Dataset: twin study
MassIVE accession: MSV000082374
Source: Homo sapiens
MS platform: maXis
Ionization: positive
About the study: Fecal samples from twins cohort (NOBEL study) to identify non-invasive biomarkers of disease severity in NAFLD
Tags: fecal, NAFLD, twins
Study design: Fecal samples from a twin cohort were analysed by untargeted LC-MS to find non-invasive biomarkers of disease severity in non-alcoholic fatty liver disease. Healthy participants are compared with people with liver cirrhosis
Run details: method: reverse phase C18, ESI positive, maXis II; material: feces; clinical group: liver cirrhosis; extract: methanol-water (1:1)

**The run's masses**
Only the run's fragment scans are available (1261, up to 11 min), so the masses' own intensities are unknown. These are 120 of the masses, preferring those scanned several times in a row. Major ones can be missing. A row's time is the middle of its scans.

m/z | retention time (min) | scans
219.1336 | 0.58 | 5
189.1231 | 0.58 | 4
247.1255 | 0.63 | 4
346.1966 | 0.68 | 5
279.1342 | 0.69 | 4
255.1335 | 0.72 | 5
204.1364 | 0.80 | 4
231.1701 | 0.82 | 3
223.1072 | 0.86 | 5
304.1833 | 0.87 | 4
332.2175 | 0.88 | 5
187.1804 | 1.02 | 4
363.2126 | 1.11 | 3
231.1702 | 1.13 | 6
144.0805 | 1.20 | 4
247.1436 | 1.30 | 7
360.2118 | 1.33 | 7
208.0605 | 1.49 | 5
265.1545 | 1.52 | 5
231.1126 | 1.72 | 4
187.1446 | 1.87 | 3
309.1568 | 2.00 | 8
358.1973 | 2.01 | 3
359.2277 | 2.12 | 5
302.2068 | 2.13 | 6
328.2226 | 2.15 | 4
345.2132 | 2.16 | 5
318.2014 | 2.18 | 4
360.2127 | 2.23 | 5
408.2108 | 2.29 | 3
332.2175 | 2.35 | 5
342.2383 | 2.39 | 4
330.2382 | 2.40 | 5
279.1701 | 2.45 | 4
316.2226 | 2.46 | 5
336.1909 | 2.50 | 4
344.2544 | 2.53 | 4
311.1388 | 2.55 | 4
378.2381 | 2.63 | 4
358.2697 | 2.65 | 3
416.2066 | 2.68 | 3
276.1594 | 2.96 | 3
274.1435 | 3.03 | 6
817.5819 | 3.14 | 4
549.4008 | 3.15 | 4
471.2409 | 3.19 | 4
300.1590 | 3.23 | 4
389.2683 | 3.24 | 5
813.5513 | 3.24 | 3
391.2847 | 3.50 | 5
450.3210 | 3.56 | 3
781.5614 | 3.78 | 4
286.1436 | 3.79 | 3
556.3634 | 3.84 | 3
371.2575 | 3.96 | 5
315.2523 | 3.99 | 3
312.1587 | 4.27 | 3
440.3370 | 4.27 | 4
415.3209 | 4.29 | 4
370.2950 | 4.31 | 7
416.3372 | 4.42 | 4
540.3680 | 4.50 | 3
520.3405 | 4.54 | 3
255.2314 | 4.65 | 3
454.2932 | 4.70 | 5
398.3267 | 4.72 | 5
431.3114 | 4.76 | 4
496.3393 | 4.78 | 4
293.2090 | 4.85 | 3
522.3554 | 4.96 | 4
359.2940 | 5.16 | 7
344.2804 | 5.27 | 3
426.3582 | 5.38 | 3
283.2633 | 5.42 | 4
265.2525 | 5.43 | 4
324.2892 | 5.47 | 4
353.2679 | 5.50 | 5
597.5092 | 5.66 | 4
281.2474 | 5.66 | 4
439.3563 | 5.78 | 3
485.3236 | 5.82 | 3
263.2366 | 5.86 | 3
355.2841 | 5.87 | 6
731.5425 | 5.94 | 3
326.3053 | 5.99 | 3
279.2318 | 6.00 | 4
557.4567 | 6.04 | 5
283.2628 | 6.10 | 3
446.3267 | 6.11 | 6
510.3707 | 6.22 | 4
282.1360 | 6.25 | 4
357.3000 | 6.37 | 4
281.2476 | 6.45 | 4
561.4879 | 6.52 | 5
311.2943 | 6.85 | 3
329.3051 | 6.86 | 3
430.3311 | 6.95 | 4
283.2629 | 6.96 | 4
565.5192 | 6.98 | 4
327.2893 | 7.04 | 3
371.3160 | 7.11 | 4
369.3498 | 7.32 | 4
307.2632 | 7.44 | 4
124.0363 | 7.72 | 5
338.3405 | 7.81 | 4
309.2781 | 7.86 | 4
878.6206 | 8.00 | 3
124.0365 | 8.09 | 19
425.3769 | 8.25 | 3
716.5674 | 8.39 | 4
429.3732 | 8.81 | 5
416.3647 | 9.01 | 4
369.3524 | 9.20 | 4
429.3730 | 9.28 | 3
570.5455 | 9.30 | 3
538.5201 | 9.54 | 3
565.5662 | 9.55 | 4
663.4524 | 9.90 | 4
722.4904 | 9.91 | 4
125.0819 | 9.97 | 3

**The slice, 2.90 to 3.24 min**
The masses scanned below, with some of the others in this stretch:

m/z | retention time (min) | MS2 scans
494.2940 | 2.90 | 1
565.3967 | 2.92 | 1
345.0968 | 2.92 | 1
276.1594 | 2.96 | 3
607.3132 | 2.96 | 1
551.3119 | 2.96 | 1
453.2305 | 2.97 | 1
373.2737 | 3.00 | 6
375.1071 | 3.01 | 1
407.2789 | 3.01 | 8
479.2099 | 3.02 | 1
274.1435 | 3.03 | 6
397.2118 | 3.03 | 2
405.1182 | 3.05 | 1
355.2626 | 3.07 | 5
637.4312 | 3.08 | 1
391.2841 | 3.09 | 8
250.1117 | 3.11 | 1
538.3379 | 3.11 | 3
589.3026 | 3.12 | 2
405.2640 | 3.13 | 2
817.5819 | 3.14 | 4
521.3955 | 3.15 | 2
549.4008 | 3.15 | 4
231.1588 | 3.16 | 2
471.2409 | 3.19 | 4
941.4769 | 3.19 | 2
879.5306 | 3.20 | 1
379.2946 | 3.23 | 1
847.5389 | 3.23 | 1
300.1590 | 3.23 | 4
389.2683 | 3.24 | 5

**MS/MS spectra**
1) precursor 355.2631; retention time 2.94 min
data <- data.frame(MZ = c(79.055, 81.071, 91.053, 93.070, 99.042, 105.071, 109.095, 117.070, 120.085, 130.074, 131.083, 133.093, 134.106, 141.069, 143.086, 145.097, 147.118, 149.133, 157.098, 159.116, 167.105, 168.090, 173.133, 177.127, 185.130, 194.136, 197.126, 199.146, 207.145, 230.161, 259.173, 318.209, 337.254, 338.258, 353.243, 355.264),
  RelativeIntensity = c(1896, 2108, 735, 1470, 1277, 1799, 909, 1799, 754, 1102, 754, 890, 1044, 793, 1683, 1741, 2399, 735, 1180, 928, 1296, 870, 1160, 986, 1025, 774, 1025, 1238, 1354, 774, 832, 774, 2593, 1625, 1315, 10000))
Composition C24H35O2+; not identified further.

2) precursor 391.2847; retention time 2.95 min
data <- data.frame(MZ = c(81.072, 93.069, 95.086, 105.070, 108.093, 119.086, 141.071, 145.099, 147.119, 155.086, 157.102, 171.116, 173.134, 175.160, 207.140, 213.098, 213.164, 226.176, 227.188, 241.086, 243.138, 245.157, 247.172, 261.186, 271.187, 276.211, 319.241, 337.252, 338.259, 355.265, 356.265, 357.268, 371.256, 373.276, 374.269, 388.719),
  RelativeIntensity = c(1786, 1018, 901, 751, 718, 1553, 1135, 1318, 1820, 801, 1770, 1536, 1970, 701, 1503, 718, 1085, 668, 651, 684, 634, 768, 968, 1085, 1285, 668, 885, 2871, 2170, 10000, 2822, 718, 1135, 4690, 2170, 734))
Composition C24H39O4+; not identified further.

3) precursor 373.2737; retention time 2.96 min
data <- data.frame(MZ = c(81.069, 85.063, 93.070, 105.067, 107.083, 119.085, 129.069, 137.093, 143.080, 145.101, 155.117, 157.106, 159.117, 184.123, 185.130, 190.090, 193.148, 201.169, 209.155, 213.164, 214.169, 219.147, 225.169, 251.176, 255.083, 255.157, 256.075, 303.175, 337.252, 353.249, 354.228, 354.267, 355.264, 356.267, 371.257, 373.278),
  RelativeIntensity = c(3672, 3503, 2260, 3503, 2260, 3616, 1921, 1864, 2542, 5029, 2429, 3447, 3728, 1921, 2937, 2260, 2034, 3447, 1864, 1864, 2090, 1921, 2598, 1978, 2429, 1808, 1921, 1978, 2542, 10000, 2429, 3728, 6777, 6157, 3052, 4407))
Best ion formula, uncertain: C24H37O3+. Possibly formed in the source. Some main peaks are unassigned, so the spectrum may be mixed.

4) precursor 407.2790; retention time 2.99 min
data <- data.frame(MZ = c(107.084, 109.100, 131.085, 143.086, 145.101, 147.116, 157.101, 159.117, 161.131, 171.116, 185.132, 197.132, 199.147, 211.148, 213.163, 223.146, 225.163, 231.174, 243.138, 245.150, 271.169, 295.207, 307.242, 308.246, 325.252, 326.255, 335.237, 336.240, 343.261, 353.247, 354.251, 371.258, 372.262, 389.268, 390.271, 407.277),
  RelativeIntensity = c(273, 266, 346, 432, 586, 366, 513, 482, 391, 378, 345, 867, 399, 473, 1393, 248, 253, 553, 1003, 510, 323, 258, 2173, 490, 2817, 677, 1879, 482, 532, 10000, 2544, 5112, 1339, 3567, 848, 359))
[M+H]+ of C24H38O5. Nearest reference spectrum 3-alpha-7-beta-12-keto, CC(CCC(=O)O)C1CCC2C3C(O)CC4CC(O)CCC4(C)C3CC(=O)C12C; the fit is partial, so an isomer is as likely.
Peaks: 407.277 = C24H39O5+ (precursor); 389.268 = C24H37O4+ loss of H2O; 371.258 = C24H35O3+ loss of 2 H2O; 353.247 = C24H33O2+ loss of 3 H2O; 343.261 = C23H35O2+ loss of CH2O2 + H2O; 335.237 = C24H31O+; 325.252 = C23H33O+; 307.242 = C23H31+; 231.174 = C16H23O+; 213.163 = C16H21+; 211.148 = C16H19+; 199.147 = C15H19+; 197.132 = C15H17+; 185.132 = C14H17+; 171.116 = C13H15+; 161.131 = C12H17+; 159.117 = C12H15+; 157.101 = C12H13+; 147.116 = C11H15+; 145.101 = C11H13+; 143.086 = C11H11+; 131.085 = C10H11+; 107.084 = C8H11+

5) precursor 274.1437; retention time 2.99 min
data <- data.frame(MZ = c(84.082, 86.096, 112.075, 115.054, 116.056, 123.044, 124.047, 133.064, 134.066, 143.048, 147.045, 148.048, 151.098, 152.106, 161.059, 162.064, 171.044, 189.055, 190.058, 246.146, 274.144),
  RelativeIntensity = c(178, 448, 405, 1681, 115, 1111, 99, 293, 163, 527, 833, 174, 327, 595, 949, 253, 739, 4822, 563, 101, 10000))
Composition C16H20NO3+; not identified further.

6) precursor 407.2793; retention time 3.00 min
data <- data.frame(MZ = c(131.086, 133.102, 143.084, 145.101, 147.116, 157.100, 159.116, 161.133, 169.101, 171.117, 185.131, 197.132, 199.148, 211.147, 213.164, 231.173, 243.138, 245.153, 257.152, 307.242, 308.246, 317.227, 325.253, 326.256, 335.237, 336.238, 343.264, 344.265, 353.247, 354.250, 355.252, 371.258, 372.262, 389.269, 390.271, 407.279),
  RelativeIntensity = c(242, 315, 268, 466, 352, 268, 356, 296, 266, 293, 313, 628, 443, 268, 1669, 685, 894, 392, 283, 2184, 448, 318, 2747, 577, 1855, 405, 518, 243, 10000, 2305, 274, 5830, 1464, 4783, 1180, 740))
Formula C24H38O5, ion [M+H]+. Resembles 3-alpha-7-beta-12-keto (CC(CCC(=O)O)C1CCC2C3C(O)CC4CC(O)CCC4(C)C3CC(=O)C12C) but not peak for peak; possibly an isomer. Compound class: Lipids and lipid-like molecules > Steroids and steroid derivatives.
Peaks: 407.279 = C24H39O5+ (precursor); 389.269 = C24H37O4+ loss of H2O; 371.258 = C24H35O3+ loss of 2 H2O; 353.247 = C24H33O2+ loss of 3 H2O; 343.264 = C23H35O2+ loss of CH2O2 + H2O; 335.237 = C24H31O+; 325.253 = C23H33O+; 317.227 = C24H29+; 307.242 = C23H31+; 245.153 = C16H21O2+; 231.173 = C16H23O+; 213.164 = C16H21+; 211.147 = C16H19+; 199.148 = C15H19+; 197.132 = C15H17+; 185.131 = C14H17+; 169.101 = C13H13+; 161.133 = C12H17+; 159.116 = C12H15+; 147.116 = C11H15+; 145.101 = C11H13+; 131.086 = C10H11+

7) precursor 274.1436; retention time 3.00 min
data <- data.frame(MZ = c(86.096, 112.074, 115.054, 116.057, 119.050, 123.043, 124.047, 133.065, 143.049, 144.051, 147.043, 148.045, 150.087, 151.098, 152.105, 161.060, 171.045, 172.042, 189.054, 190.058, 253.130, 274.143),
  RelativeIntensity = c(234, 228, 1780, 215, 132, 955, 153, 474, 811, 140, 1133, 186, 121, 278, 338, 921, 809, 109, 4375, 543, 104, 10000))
Composition C16H20NO3+; not identified further. Estimated probability 1.00.
Peaks: 274.143 = C16H20NO3+ (precursor); 189.054 = C11H9O3+ loss of C5H11N; 161.060 = C10H9O2+; 147.043 = C9H7O2+; 143.049 = C10H7O+; 133.065 = C9H9O+; 123.043 = C7H7O2+; 115.054 = C9H7+; 86.096 = C5H12N+

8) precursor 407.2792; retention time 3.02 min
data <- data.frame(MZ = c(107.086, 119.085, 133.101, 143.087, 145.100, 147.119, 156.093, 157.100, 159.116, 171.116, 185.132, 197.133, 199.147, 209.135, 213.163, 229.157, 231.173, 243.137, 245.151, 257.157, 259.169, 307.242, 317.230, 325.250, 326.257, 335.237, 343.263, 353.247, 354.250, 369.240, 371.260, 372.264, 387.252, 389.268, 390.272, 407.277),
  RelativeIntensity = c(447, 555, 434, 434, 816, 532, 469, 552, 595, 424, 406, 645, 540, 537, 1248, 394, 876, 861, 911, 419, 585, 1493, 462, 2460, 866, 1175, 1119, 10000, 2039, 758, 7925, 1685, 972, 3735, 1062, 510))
[M+H]+ of C24H38O5; best candidate, uncertain: 3-alpha-7-beta-12-keto, CC(CCC(=O)O)C1CCC2C3C(O)CC4CC(O)CCC4(C)C3CC(=O)C12C. Estimated probability 0.56.
Ranked candidates for C24H38O5 [M+H]+: 3-alpha-7-beta-12-keto, CC(CCC(=O)O)C1CCC2C3C(O)CC4CC(O)CCC4(C)C3CC(=O)C12C: 56%; 3alpha,12beta-Dihydroxy-11-oxo-5beta-cholan-24-oic Acid, CC(CCC(=O)O)C1CCC2C3CCC4CC(O)CCC4(C)C3C(=O)C(O)C12C: 5%; CC(CCC(=O)O)C1CC(=O)C2C3CCC4CC(O)CCC4(C)C3CC(O)C12C: 4%; not listed: 35%
Peaks: 407.277 = C24H39O5+ (precursor); 389.268 = C24H37O4+ loss of H2O; 353.247 = C24H33O2+ loss of 3 H2O; 343.263 = C23H35O2+ loss of CH2O2 + H2O; 335.237 = C24H31O+; 317.230 = C17H33O5+ loss of C7H6; 307.242 = C23H31+; 259.169 = C17H23O2+; 231.173 = C16H23O+; 213.163 = C16H21+; 199.147 = C15H19+; 197.133 = C15H17+; 185.132 = C14H17+; 171.116 = C13H15+; 159.116 = C12H15+; 157.100 = C12H13+; 145.100 = C11H13+; 133.101 = C10H13+; 119.085 = C9H11+; 107.086 = C8H11+

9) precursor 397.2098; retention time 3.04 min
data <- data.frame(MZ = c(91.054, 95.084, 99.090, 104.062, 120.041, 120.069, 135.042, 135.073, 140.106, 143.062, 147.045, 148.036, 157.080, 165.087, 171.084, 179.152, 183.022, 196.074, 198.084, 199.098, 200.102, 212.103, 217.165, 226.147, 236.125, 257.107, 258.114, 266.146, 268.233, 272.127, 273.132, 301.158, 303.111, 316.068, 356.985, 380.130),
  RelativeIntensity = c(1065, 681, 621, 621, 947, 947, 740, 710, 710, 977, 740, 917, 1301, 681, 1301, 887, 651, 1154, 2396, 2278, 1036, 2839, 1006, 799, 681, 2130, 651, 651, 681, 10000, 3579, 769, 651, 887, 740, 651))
Best ion formula, uncertain: C23H29N2O4+. A better scan would help confirm this. Estimated probability 0.63.
Peaks: 301.158 = C22H21O+; 272.127 = C16H18NO3+; 212.103 = C11H16O4+•; 199.098 = C13H13NO+•; 196.074 = C13H10NO+; 165.087 = C5H13N2O4+; 140.106 = C8H14NO+; 91.054 = C7H7+

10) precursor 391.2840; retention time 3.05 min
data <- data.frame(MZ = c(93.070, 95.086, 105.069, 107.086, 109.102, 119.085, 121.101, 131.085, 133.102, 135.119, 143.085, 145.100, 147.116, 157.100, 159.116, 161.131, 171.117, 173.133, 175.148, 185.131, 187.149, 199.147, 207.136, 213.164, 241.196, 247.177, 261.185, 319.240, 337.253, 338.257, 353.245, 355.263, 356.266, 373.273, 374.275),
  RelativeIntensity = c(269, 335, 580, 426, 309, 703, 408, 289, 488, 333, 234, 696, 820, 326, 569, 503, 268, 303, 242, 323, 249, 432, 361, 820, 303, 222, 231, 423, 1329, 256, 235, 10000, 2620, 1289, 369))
[M+H-H2O]+, C24H40O5, CC(CCC(=O)O)C1CCC2C3C(O)CC4CC(O)CCC4(C)C3CC(O)C12C, cholic acid [level 2] Alternative with the same formula: Muricholic acid (CC(CCC(=O)O)C1CCC2C3C(O)C(O)C4CC(O)CCC4(C)C3CCC12C). Belongs to Steroids and steroid derivatives.
Peaks: 373.273 = C24H37O3+ loss of H2O; 355.263 = C24H35O2+ loss of 2 H2O; 337.253 = C24H33O+ loss of 3 H2O; 319.240 = C24H31+; 261.185 = C17H25O2+; 213.164 = C16H21+; 207.136 = C13H19O2+; 199.147 = C15H19+; 175.148 = C13H19+; 173.133 = C13H17+; 171.117 = C13H15+; 161.131 = C12H17+; 159.116 = C12H15+; 147.116 = C11H15+; 133.102 = C10H13+; 131.085 = C10H11+; 121.101 = C9H13+; 119.085 = C9H11+; 107.086 = C8H11+; 105.069 = C8H9+

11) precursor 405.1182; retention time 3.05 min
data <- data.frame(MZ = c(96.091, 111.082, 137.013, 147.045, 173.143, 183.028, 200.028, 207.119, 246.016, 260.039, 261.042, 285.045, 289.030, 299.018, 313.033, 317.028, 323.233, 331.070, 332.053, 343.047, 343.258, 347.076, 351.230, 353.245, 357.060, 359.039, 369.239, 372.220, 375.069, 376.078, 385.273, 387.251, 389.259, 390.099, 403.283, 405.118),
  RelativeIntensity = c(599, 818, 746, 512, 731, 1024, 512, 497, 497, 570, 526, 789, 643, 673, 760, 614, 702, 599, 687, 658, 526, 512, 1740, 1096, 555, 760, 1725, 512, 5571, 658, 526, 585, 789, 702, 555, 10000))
Best ion formula, uncertain: C20H21O9+.

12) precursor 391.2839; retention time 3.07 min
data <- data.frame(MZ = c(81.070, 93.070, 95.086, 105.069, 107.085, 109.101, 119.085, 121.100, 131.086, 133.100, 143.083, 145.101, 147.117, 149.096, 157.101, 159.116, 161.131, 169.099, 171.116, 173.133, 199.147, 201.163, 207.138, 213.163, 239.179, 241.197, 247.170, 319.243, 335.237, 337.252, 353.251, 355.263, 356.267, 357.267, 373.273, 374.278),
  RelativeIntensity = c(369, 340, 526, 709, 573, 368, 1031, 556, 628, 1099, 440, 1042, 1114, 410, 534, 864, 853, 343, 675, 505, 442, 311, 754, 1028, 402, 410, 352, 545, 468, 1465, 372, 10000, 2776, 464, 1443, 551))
Composition C24H39O4+; not identified further. Estimated probability 1.00. Class: Steroids and steroid derivatives.
Peaks: 373.273 = C24H37O3+ loss of H2O; 355.263 = C24H35O2+ loss of 2 H2O; 337.252 = C24H33O+ loss of 3 H2O; 319.243 = C24H31+; 213.163 = C16H21+; 207.138 = C13H19O2+; 199.147 = C15H19+; 171.116 = C13H15+; 161.131 = C12H17+; 159.116 = C12H15+; 157.101 = C12H13+; 149.096 = C10H13O+; 147.117 = C11H15+; 145.101 = C11H13+; 133.100 = C10H13+; 121.100 = C9H13+; 119.085 = C9H11+; 107.085 = C8H11+; 105.069 = C8H9+; 95.086 = C7H11+

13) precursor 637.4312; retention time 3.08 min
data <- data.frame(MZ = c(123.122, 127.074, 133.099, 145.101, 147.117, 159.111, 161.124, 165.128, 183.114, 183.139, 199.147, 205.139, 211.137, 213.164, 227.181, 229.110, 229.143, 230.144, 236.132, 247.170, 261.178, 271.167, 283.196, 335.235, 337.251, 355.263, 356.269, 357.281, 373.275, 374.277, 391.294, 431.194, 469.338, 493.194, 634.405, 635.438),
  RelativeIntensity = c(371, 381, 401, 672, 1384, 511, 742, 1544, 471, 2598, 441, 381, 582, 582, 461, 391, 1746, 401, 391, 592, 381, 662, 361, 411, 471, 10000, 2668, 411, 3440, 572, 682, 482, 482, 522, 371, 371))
Low-mass fragments fit 147.117 C11H15+, 145.101 C11H13+.

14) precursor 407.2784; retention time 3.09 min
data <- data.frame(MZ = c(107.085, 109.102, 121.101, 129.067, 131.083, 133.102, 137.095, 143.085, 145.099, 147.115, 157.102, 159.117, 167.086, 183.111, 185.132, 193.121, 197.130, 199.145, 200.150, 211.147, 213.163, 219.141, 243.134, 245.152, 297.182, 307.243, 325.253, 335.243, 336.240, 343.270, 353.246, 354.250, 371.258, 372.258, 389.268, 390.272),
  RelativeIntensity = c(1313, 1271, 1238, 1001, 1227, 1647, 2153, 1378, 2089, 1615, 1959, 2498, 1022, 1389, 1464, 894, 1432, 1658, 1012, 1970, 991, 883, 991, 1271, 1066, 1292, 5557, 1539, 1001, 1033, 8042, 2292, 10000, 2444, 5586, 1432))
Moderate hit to 3-alpha-7-beta-12-keto, CC(CCC(=O)O)C1CCC2C3C(O)CC4CC(O)CCC4(C)C3CC(=O)C12C; C24H38O5 as [M+H]+. The formula is firmer than the structure. Belongs to Lipids and lipid-like molecules / Steroids and steroid derivatives.
Peaks: 389.268 = C24H37O4+ loss of H2O; 371.258 = C24H35O3+ loss of 2 H2O; 325.253 = C23H33O+; 245.152 = C16H21O2+; 213.163 = C16H21+; 211.147 = C16H19+; 185.132 = C14H17+; 159.117 = C12H15+; 143.085 = C11H11+; 133.102 = C10H13+; 121.101 = C9H13+; 107.085 = C8H11+

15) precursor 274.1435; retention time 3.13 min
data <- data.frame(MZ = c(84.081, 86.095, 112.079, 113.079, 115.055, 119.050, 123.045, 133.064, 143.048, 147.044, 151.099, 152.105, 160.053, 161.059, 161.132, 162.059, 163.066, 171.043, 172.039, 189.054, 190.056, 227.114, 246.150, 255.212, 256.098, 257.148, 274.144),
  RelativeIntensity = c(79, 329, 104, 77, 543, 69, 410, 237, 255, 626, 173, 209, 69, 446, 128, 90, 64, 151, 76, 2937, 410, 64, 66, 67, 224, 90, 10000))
Composition C16H20NO3+; not identified further. Estimated probability 1.00.
Peaks: 274.144 = C16H20NO3+ (precursor); 189.054 = C11H9O3+ loss of C5H11N; 171.043 = C11H7O2+; 161.132 = C12H17+; 161.059 = C10H9O2+; 147.044 = C9H7O2+; 143.048 = C10H7O+; 133.064 = C9H9O+

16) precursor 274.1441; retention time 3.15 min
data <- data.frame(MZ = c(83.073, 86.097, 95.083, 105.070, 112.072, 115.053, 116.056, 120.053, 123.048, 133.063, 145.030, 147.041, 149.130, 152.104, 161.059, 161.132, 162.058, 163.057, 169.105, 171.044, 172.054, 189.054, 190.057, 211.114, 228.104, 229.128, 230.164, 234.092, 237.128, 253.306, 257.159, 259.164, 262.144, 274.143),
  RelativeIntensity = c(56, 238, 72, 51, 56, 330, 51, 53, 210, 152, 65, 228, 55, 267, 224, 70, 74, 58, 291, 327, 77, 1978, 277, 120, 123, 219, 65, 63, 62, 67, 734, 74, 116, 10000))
Likely formula C16H19NO3 ([M+H]+, ion C16H20NO3+). A better scan would help confirm this. Estimated probability 0.74.
Ranked candidates for C16H19NO3 [M+H]+: O=C(C=CC=Cc1ccc(O)c(O)c1)N1CCCCC1: 18%; not listed: 82%
Peaks: 274.143 = C16H20NO3+ (precursor); 189.054 = C11H9O3+ loss of C5H11N; 171.044 = C11H7O2+; 161.059 = C10H9O2+; 115.053 = C9H7+; 86.097 = C5H12N+

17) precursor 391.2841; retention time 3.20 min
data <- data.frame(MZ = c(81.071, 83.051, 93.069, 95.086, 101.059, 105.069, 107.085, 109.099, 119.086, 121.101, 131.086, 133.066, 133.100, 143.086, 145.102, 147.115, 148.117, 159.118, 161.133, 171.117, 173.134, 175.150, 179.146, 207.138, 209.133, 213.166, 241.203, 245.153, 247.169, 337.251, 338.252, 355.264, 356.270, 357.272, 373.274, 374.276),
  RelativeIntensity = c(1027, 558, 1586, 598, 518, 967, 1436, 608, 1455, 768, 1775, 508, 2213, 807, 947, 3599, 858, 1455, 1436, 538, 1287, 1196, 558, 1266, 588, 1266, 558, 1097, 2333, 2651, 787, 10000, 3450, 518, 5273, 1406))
Likely cholic acid, CC(CCC(=O)O)C1CCC2C3C(O)CC4CC(O)CCC4(C)C3CC(O)C12C or a close isomer (C24H40O5, [M+H-H2O]+). Estimated probability 0.73. Class: Steroids and steroid derivatives.
Ranked candidates: cholic acid, CC(CCC(=O)O)C1CCC2C3C(O)CC4CC(O)CCC4(C)C3CC(O)C12C as [M+H-H2O]+: 35%; CC(CCC(=O)O)C1CCC2C3CCC4CC(O)CCC4(C)C34OC4CC12C as [M+H]+: 4%; 3beta-Hydroxy-11-oxo-5beta-cholan-24-oic Acid, CC(CCC(=O)O)C1CCC2C3CCC4CC(O)CCC4(C)C3C(=O)CC12C as [M+H]+: 4%; CC(CCC(=O)O)C1CCC2C3C(O)CC4CC(O)CCC4(C)C3C(O)CC12C as [M+H-H2O]+: 4%; 3alpha,12alpha,15alpha-Trihydroxy-5beta-cholan-24-oic Acid, CC(CCC(=O)O)C1CC(O)C2C3CCC4CC(O)CCC4(C)C3CC(O)C12C as [M+H-H2O]+: 4%; not listed: 49%
Peaks: 373.274 = C24H37O3+ loss of H2O; 355.264 = C24H35O2+ loss of 2 H2O; 337.251 = C24H33O+ loss of 3 H2O; 247.169 = C16H23O2+; 245.153 = C16H21O2+; 209.133 = C16H17+; 207.138 = C13H19O2+; 171.117 = C13H15+; 161.133 = C12H17+; 133.100 = C10H13+; 131.086 = C10H11+; 121.101 = C9H13+; 119.086 = C9H11+; 107.085 = C8H11+; 105.069 = C8H9+; 101.059 = C5H9O2+; 95.086 = C7H11+; 93.069 = C7H9+

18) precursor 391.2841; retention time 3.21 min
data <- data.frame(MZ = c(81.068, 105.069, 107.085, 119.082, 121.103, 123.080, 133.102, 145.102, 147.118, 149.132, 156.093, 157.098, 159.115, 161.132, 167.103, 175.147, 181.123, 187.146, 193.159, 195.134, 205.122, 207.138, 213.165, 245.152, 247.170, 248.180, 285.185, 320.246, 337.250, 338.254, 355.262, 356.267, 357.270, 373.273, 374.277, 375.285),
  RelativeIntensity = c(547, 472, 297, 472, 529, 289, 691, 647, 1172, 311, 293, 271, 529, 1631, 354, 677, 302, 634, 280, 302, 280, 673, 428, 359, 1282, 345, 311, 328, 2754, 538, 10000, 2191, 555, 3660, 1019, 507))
Composition C24H39O4+; not identified further. Estimated probability 0.98. Class: Steroids and steroid derivatives. A better scan would help confirm this.
Ranked candidates: 3a,7k-chenodeoxy-cholic-acid, CC(CCC(=O)O)C1CCC2C3C(=O)CC4CC(O)CCC4(C)C3CCC12C as [M+H]+: 4%; 3beta-Hydroxy-11-oxo-5beta-cholan-24-oic Acid, CC(CCC(=O)O)C1CCC2C3CCC4CC(O)CCC4(C)C3C(=O)CC12C as [M+H]+: 3%; Muricholic acid, CC(CCC(=O)O)C1CCC2C3C(O)C(O)C4CC(O)CCC4(C)C3CCC12C as [M+H-H2O]+: 3%; not listed: 90%
Peaks: 373.273 = C24H37O3+ loss of H2O; 355.262 = C24H35O2+ loss of 2 H2O; 337.250 = C24H33O+ loss of 3 H2O; 247.170 = C16H23O2+; 207.138 = C13H19O2+; 175.147 = C13H19+; 161.132 = C12H17+; 159.115 = C12H15+; 105.069 = C8H9+

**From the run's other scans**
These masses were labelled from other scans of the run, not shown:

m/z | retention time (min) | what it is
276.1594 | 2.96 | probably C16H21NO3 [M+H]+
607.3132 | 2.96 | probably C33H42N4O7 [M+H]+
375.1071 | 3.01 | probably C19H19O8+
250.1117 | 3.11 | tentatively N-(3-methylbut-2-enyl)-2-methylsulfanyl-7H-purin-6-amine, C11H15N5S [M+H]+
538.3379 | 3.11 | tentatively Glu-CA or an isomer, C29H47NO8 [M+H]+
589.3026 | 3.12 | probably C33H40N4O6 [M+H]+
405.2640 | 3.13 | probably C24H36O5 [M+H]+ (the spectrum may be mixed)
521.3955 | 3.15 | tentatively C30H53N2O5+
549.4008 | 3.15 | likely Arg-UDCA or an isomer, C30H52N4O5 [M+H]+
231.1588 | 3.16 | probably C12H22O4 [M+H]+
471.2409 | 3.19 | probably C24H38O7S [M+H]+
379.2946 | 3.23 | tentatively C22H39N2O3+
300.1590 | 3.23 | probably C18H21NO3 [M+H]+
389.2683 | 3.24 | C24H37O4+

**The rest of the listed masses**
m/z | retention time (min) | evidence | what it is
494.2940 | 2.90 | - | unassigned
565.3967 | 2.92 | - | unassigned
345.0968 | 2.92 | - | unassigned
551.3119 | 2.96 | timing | probably [2M+H]+ of the molecule that gives 276.1594 (C16H21NO3)
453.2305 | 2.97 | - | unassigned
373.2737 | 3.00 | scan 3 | tentatively C24H37O3+ (the spectrum may be mixed)
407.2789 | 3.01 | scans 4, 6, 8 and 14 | tentatively 3-alpha-7-beta-12-keto or an isomer, C24H38O5 [M+H]+
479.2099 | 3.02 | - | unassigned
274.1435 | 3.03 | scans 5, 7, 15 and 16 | probably C16H19NO3 [M+H]+
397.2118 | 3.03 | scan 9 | tentatively C23H29N2O4+
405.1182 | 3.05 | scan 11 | tentatively C20H21O9+
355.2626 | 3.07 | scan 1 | probably C24H35O2+
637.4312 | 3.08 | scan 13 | unassigned
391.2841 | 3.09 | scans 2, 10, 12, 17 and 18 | putatively cholic acid or an isomer, C24H40O5 [M+H-H2O]+
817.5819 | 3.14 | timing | probably [2M+H]+ of the molecule that gives 391.2841 (putatively cholic acid or an isomer)
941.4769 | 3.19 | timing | probably [2M+H]+ of the molecule that gives 471.2409 (C24H38O7S)
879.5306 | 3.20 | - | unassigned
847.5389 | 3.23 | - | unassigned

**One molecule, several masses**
- At 2.96 min, 2 masses probably come from one molecule, C16H21NO3: 276.1594 [M+H]+ and 551.3119 [2M+H]+.
- At 3.09 min, 2 masses probably come from one molecule, putatively cholic acid or an isomer (C24H40O5): 391.2841 [M+H-H2O]+ and 817.5819 [2M+H]+.
- At 3.19 min, 2 masses probably come from one molecule, C24H38O7S: 471.2409 [M+H]+ and 941.4769 [2M+H]+.